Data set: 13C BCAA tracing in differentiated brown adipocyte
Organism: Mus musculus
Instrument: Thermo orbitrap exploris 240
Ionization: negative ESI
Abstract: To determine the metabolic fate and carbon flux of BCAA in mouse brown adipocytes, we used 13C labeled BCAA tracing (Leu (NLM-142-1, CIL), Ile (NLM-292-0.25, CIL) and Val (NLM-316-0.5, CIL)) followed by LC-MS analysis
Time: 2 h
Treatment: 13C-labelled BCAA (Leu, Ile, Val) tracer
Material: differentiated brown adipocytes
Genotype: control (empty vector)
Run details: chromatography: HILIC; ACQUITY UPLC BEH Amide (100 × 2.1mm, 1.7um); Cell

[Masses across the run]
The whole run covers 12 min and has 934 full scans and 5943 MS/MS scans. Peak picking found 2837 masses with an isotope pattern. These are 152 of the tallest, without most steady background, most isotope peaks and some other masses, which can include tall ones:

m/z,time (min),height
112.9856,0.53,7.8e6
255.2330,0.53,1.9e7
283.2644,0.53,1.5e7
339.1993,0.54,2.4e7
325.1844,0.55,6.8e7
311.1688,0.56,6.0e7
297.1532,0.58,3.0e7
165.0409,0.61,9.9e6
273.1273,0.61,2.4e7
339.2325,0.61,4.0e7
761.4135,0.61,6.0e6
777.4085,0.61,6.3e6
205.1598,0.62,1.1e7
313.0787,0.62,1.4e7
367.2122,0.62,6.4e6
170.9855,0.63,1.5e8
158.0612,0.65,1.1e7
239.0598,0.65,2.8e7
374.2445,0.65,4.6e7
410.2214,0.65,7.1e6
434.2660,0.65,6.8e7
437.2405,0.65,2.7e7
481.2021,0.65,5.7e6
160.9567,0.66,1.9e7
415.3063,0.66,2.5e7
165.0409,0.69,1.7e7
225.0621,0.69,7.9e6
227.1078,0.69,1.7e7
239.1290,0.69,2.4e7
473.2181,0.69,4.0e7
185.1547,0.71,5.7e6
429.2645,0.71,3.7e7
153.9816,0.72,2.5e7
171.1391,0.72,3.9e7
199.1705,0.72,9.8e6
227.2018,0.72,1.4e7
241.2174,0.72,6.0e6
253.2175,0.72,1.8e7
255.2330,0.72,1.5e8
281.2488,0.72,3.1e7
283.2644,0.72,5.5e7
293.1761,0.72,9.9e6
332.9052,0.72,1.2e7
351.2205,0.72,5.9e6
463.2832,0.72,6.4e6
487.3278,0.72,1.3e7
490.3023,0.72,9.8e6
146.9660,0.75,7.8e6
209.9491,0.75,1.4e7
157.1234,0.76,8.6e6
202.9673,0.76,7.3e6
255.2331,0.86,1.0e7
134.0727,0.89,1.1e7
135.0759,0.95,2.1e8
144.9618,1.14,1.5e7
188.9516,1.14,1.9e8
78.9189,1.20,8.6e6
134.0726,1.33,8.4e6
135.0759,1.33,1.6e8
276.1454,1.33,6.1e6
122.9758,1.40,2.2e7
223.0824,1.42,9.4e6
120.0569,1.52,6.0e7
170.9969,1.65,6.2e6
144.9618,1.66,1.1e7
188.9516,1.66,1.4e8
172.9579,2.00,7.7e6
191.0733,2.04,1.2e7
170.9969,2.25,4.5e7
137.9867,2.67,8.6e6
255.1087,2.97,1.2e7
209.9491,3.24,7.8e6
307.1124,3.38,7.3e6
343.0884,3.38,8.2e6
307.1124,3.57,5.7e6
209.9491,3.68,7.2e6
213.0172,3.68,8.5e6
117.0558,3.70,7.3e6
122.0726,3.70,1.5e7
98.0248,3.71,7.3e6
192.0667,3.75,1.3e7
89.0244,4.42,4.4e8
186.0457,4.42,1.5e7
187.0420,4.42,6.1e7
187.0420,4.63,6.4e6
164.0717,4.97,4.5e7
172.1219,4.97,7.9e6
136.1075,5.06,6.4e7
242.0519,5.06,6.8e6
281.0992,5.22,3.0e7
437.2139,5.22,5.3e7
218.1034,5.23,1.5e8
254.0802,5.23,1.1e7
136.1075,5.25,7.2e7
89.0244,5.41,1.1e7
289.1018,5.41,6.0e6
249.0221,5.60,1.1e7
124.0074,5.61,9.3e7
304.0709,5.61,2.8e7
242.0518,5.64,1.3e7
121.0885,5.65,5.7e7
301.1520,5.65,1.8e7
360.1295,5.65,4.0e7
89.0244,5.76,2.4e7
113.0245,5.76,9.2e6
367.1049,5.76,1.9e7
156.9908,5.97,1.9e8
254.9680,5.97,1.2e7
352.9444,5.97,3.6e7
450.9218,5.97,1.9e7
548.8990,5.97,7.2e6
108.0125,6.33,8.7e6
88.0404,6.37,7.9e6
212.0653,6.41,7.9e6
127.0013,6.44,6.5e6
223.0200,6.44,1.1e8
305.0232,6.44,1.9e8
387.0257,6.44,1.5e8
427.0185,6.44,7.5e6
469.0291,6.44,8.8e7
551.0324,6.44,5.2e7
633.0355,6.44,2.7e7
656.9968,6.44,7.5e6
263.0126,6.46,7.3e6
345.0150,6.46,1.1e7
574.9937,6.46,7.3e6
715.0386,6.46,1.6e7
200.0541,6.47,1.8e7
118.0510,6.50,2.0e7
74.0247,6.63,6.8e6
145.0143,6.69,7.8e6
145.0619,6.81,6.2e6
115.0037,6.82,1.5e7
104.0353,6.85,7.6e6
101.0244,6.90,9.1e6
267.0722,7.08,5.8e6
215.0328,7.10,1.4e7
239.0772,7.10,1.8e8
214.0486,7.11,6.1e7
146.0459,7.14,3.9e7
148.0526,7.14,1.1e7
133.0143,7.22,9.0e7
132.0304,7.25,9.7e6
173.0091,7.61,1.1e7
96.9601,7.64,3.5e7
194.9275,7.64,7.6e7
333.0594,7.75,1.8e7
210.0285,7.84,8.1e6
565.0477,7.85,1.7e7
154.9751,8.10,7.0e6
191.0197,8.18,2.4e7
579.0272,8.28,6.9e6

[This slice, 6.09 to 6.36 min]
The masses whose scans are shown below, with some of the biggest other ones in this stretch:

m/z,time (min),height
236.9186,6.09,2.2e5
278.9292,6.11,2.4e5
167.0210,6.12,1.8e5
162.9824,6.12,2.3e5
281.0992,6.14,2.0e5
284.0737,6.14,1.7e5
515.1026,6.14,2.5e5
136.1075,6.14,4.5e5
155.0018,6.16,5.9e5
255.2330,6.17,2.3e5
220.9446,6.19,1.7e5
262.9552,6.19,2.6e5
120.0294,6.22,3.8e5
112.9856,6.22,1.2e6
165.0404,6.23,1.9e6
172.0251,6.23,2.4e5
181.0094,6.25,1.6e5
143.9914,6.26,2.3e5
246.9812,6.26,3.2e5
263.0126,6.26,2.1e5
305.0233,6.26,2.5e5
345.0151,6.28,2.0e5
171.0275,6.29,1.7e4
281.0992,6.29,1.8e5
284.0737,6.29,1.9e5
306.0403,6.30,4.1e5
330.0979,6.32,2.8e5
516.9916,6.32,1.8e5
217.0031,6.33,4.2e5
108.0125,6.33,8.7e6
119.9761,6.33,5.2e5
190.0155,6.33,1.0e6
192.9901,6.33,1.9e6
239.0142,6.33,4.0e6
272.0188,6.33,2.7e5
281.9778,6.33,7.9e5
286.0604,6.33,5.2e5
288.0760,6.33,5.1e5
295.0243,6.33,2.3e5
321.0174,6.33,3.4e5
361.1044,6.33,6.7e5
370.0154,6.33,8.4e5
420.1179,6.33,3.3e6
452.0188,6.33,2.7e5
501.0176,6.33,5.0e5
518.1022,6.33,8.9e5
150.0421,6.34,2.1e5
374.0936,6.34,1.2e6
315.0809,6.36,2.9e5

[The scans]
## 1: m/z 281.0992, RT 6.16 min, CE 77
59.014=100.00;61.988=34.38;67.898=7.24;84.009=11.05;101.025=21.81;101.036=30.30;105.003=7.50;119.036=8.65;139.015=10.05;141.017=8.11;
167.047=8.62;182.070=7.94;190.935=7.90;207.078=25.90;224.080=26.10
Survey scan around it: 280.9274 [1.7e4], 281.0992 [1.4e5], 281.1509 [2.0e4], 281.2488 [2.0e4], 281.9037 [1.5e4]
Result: Losses from the precursor: C6H12O6 to 101.036. Tentative formulas, best first: C9H17N2O8-, score 0.90. Assuming C9H17N2O8-: assigned ions: 167.047 C7H7N2O3-, 139.015 C5H3N2O3-, 119.036 C4H7O4-, 101.036 C3H5N2O2-, 101.025 C4H5O3-, 84.009 C3H2NO2-, 59.014 C2H3O2-. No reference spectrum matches.

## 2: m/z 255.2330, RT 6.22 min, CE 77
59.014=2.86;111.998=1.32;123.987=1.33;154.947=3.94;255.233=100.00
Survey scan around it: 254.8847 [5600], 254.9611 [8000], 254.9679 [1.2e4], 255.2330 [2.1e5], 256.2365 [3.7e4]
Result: Best ion formula, uncertain: C16H31O2-.

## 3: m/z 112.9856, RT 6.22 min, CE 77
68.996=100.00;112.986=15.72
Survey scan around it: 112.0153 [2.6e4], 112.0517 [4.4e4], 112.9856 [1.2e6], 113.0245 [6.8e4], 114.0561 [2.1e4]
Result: [M-H]- of C2HF3O2, probably Trifluoroacetic acid, O=C(O)C(F)(F)F.
Assigned peaks: 112.986 precursor; 68.996 CF3- (loss of CO2)
Structure candidates for C2HF3O2 [M-H]-, most likely first: Trifluoroacetic acid, O=C(O)C(F)(F)F (0.82); not listed (0.18)

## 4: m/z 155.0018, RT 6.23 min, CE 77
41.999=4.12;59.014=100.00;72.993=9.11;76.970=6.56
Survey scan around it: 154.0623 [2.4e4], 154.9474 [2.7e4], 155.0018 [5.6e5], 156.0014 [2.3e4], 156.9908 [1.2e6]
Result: Tentative formulas, best first: C3H7O5S-, score 0.79. The first would be C3H8O5S as [M-H]-. Assuming C3H7O5S-: peaks explained: 76.970 CHO2S-, 72.993 C2HO3-, 59.014 C2H3O2-. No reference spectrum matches.

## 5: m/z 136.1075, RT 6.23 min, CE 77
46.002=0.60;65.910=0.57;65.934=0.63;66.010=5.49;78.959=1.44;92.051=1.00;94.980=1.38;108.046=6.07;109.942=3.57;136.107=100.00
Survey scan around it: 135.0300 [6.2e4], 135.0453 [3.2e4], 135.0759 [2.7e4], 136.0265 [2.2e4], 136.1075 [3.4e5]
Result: Formula: undetermined. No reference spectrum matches.

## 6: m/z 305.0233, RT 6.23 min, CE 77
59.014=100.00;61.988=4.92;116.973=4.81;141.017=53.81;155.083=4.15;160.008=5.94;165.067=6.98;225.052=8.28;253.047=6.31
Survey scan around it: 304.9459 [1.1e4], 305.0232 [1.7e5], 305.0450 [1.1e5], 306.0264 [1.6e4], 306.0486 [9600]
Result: Likely salt cluster ion: C8H12O8Na3-. A better scan would help confirm this.

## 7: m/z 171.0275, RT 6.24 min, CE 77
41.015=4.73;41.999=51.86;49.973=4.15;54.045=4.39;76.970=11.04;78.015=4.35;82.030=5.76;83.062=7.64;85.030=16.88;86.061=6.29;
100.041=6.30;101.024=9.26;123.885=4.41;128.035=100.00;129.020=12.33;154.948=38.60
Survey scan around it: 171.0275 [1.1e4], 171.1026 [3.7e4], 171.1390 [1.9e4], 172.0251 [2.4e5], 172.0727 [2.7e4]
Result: Fragments with one fitting formula: 129.020 C5H5O4-, 101.024 C4H5O3-, 85.030 C4H5O2-. Formula: undetermined. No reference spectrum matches. The spectrum may be mixed.

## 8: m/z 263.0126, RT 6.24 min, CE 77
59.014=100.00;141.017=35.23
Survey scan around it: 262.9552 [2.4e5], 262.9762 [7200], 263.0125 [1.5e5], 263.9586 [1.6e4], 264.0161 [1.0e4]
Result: Likely salt cluster ion: C6H10O7Na3-. The spectrum may be mixed.

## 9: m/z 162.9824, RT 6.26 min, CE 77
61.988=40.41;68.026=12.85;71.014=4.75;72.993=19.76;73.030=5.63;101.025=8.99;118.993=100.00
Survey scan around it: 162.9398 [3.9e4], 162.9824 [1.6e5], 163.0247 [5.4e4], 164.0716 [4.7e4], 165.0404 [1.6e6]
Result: Best ion formula, uncertain: C3F5O2-.
Assigned peaks: 118.993 C2F5- (loss of CO2)

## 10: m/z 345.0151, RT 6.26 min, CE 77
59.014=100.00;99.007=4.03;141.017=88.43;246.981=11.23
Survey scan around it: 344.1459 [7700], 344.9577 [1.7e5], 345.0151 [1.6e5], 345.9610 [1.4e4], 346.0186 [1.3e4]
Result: Likely salt cluster ion: C8H13O9Na4-. The spectrum may be mixed.

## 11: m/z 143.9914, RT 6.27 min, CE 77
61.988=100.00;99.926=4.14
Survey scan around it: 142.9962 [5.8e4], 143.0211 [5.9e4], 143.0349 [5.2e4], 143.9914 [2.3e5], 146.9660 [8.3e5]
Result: Likely salt cluster ion: C2H3NO5Na-.

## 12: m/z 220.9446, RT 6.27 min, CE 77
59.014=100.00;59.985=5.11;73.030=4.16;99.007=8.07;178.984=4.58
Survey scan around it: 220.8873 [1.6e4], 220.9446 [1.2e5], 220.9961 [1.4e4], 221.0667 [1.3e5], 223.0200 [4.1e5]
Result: Tentative formulas, best first: C4H7Cl2O4S-, score 0.08. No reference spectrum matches. The spectrum may be mixed.

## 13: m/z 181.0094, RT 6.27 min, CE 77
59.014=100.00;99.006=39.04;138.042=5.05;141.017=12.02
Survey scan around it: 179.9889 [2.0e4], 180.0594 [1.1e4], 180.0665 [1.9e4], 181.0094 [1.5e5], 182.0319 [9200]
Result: Likely salt cluster ion: C4H7O5Na2-.

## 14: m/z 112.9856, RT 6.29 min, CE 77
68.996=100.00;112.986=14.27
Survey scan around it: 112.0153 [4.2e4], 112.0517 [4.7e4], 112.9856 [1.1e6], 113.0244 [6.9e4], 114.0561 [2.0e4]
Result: [M-H]- of C2HF3O2, probably Trifluoroacetic acid, O=C(O)C(F)(F)F. Likely class: Carboxylic acids and derivatives.
Assigned peaks: 112.986 precursor; 68.996 CF3- (loss of CO2)
Structure candidates for C2HF3O2 [M-H]-, most likely first: Trifluoroacetic acid, O=C(O)C(F)(F)F (0.82); not listed (0.18)

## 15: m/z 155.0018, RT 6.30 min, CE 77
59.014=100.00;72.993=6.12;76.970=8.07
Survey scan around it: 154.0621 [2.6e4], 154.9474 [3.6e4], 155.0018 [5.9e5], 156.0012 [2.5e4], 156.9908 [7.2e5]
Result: Tentative formulas, best first: C3H7O5S-, score 0.76. The first would be C3H8O5S as [M-H]-. Assuming C3H7O5S-: fragments: 76.970 CHO2S-, 72.993 C2HO3-, 59.014 C2H3O2-. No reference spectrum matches.

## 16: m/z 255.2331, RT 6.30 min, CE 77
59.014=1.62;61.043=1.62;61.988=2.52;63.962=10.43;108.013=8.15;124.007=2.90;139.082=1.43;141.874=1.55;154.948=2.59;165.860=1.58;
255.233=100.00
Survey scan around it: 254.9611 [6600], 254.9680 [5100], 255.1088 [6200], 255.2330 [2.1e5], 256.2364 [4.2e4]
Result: Best ion formula, uncertain: C16H31O2-.

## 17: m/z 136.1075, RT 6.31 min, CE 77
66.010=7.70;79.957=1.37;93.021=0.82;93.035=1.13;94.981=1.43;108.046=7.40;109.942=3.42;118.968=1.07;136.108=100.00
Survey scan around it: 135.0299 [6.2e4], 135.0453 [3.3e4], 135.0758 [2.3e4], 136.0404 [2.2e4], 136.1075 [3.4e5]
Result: Formula: undetermined. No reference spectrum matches.

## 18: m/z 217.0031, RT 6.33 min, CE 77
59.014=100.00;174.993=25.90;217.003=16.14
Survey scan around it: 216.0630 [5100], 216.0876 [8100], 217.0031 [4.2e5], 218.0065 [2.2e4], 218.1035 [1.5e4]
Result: Losses from the precursor: C2H2O to 174.993. Fragments with one fitting formula: 59.014 C2H3O2-. Tentative formulas, best first: C4H11O6P2-, score 0.23. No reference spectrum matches.

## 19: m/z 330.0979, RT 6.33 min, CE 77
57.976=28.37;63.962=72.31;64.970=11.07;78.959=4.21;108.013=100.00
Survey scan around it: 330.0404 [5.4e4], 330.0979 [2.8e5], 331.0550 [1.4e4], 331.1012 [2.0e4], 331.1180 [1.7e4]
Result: Tentative formulas, best first: C9H20N3O8S-, score 0.13. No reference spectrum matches.

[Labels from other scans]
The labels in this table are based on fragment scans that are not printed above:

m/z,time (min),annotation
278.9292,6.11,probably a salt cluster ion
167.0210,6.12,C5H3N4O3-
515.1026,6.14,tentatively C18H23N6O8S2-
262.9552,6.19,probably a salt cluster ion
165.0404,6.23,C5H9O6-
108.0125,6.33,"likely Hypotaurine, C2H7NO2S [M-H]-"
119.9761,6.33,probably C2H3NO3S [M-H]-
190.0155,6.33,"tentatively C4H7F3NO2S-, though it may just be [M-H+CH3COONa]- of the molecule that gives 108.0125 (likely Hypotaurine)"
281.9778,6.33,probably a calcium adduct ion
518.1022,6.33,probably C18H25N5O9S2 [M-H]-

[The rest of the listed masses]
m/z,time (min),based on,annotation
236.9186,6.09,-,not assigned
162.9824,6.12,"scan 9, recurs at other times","tentatively C3F5O2- (perhaps background, or a peak's tail)"
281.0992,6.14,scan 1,not assigned
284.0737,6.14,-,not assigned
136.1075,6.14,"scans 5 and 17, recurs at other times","not assigned (perhaps background, or a peak's tail)"
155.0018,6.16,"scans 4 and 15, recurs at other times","not assigned (perhaps background, or a peak's tail)"
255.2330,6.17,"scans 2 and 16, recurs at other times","tentatively C16H31O2- (perhaps background, or a peak's tail)"
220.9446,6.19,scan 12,not assigned
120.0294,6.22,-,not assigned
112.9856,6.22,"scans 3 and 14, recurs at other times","likely Trifluoroacetic acid, C2HF3O2 [M-H]-, usually a lab contaminant (perhaps background, or a peak's tail)"
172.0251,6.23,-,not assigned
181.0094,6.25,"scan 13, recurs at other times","probably a salt cluster ion (perhaps background, or a peak's tail)"
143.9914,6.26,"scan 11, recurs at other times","probably a salt cluster ion (perhaps background, or a peak's tail)"
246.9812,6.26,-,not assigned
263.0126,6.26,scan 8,probably a salt cluster ion
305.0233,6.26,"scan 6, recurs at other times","probably a salt cluster ion (perhaps background, or a peak's tail)"
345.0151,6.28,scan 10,probably a salt cluster ion
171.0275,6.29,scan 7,not assigned
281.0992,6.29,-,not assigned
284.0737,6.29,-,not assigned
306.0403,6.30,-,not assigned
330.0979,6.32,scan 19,not assigned
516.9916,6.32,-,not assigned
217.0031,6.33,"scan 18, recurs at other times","not assigned (perhaps background, or a peak's tail)"
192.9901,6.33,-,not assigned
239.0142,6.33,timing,probably [2M+Na-2H]- of the molecule that gives 108.0125 (likely Hypotaurine)
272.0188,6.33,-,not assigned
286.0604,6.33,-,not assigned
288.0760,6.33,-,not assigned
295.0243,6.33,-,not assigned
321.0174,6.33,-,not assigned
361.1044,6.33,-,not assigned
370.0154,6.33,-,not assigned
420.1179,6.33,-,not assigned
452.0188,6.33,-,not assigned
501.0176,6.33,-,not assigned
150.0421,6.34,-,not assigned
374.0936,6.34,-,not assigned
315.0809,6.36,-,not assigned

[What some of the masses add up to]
- At 6.33 min, 2 masses probably come from one molecule, likely Hypotaurine (C2H7NO2S): 108.0125 [M-H]- and 239.0142 [2M+Na-2H]-.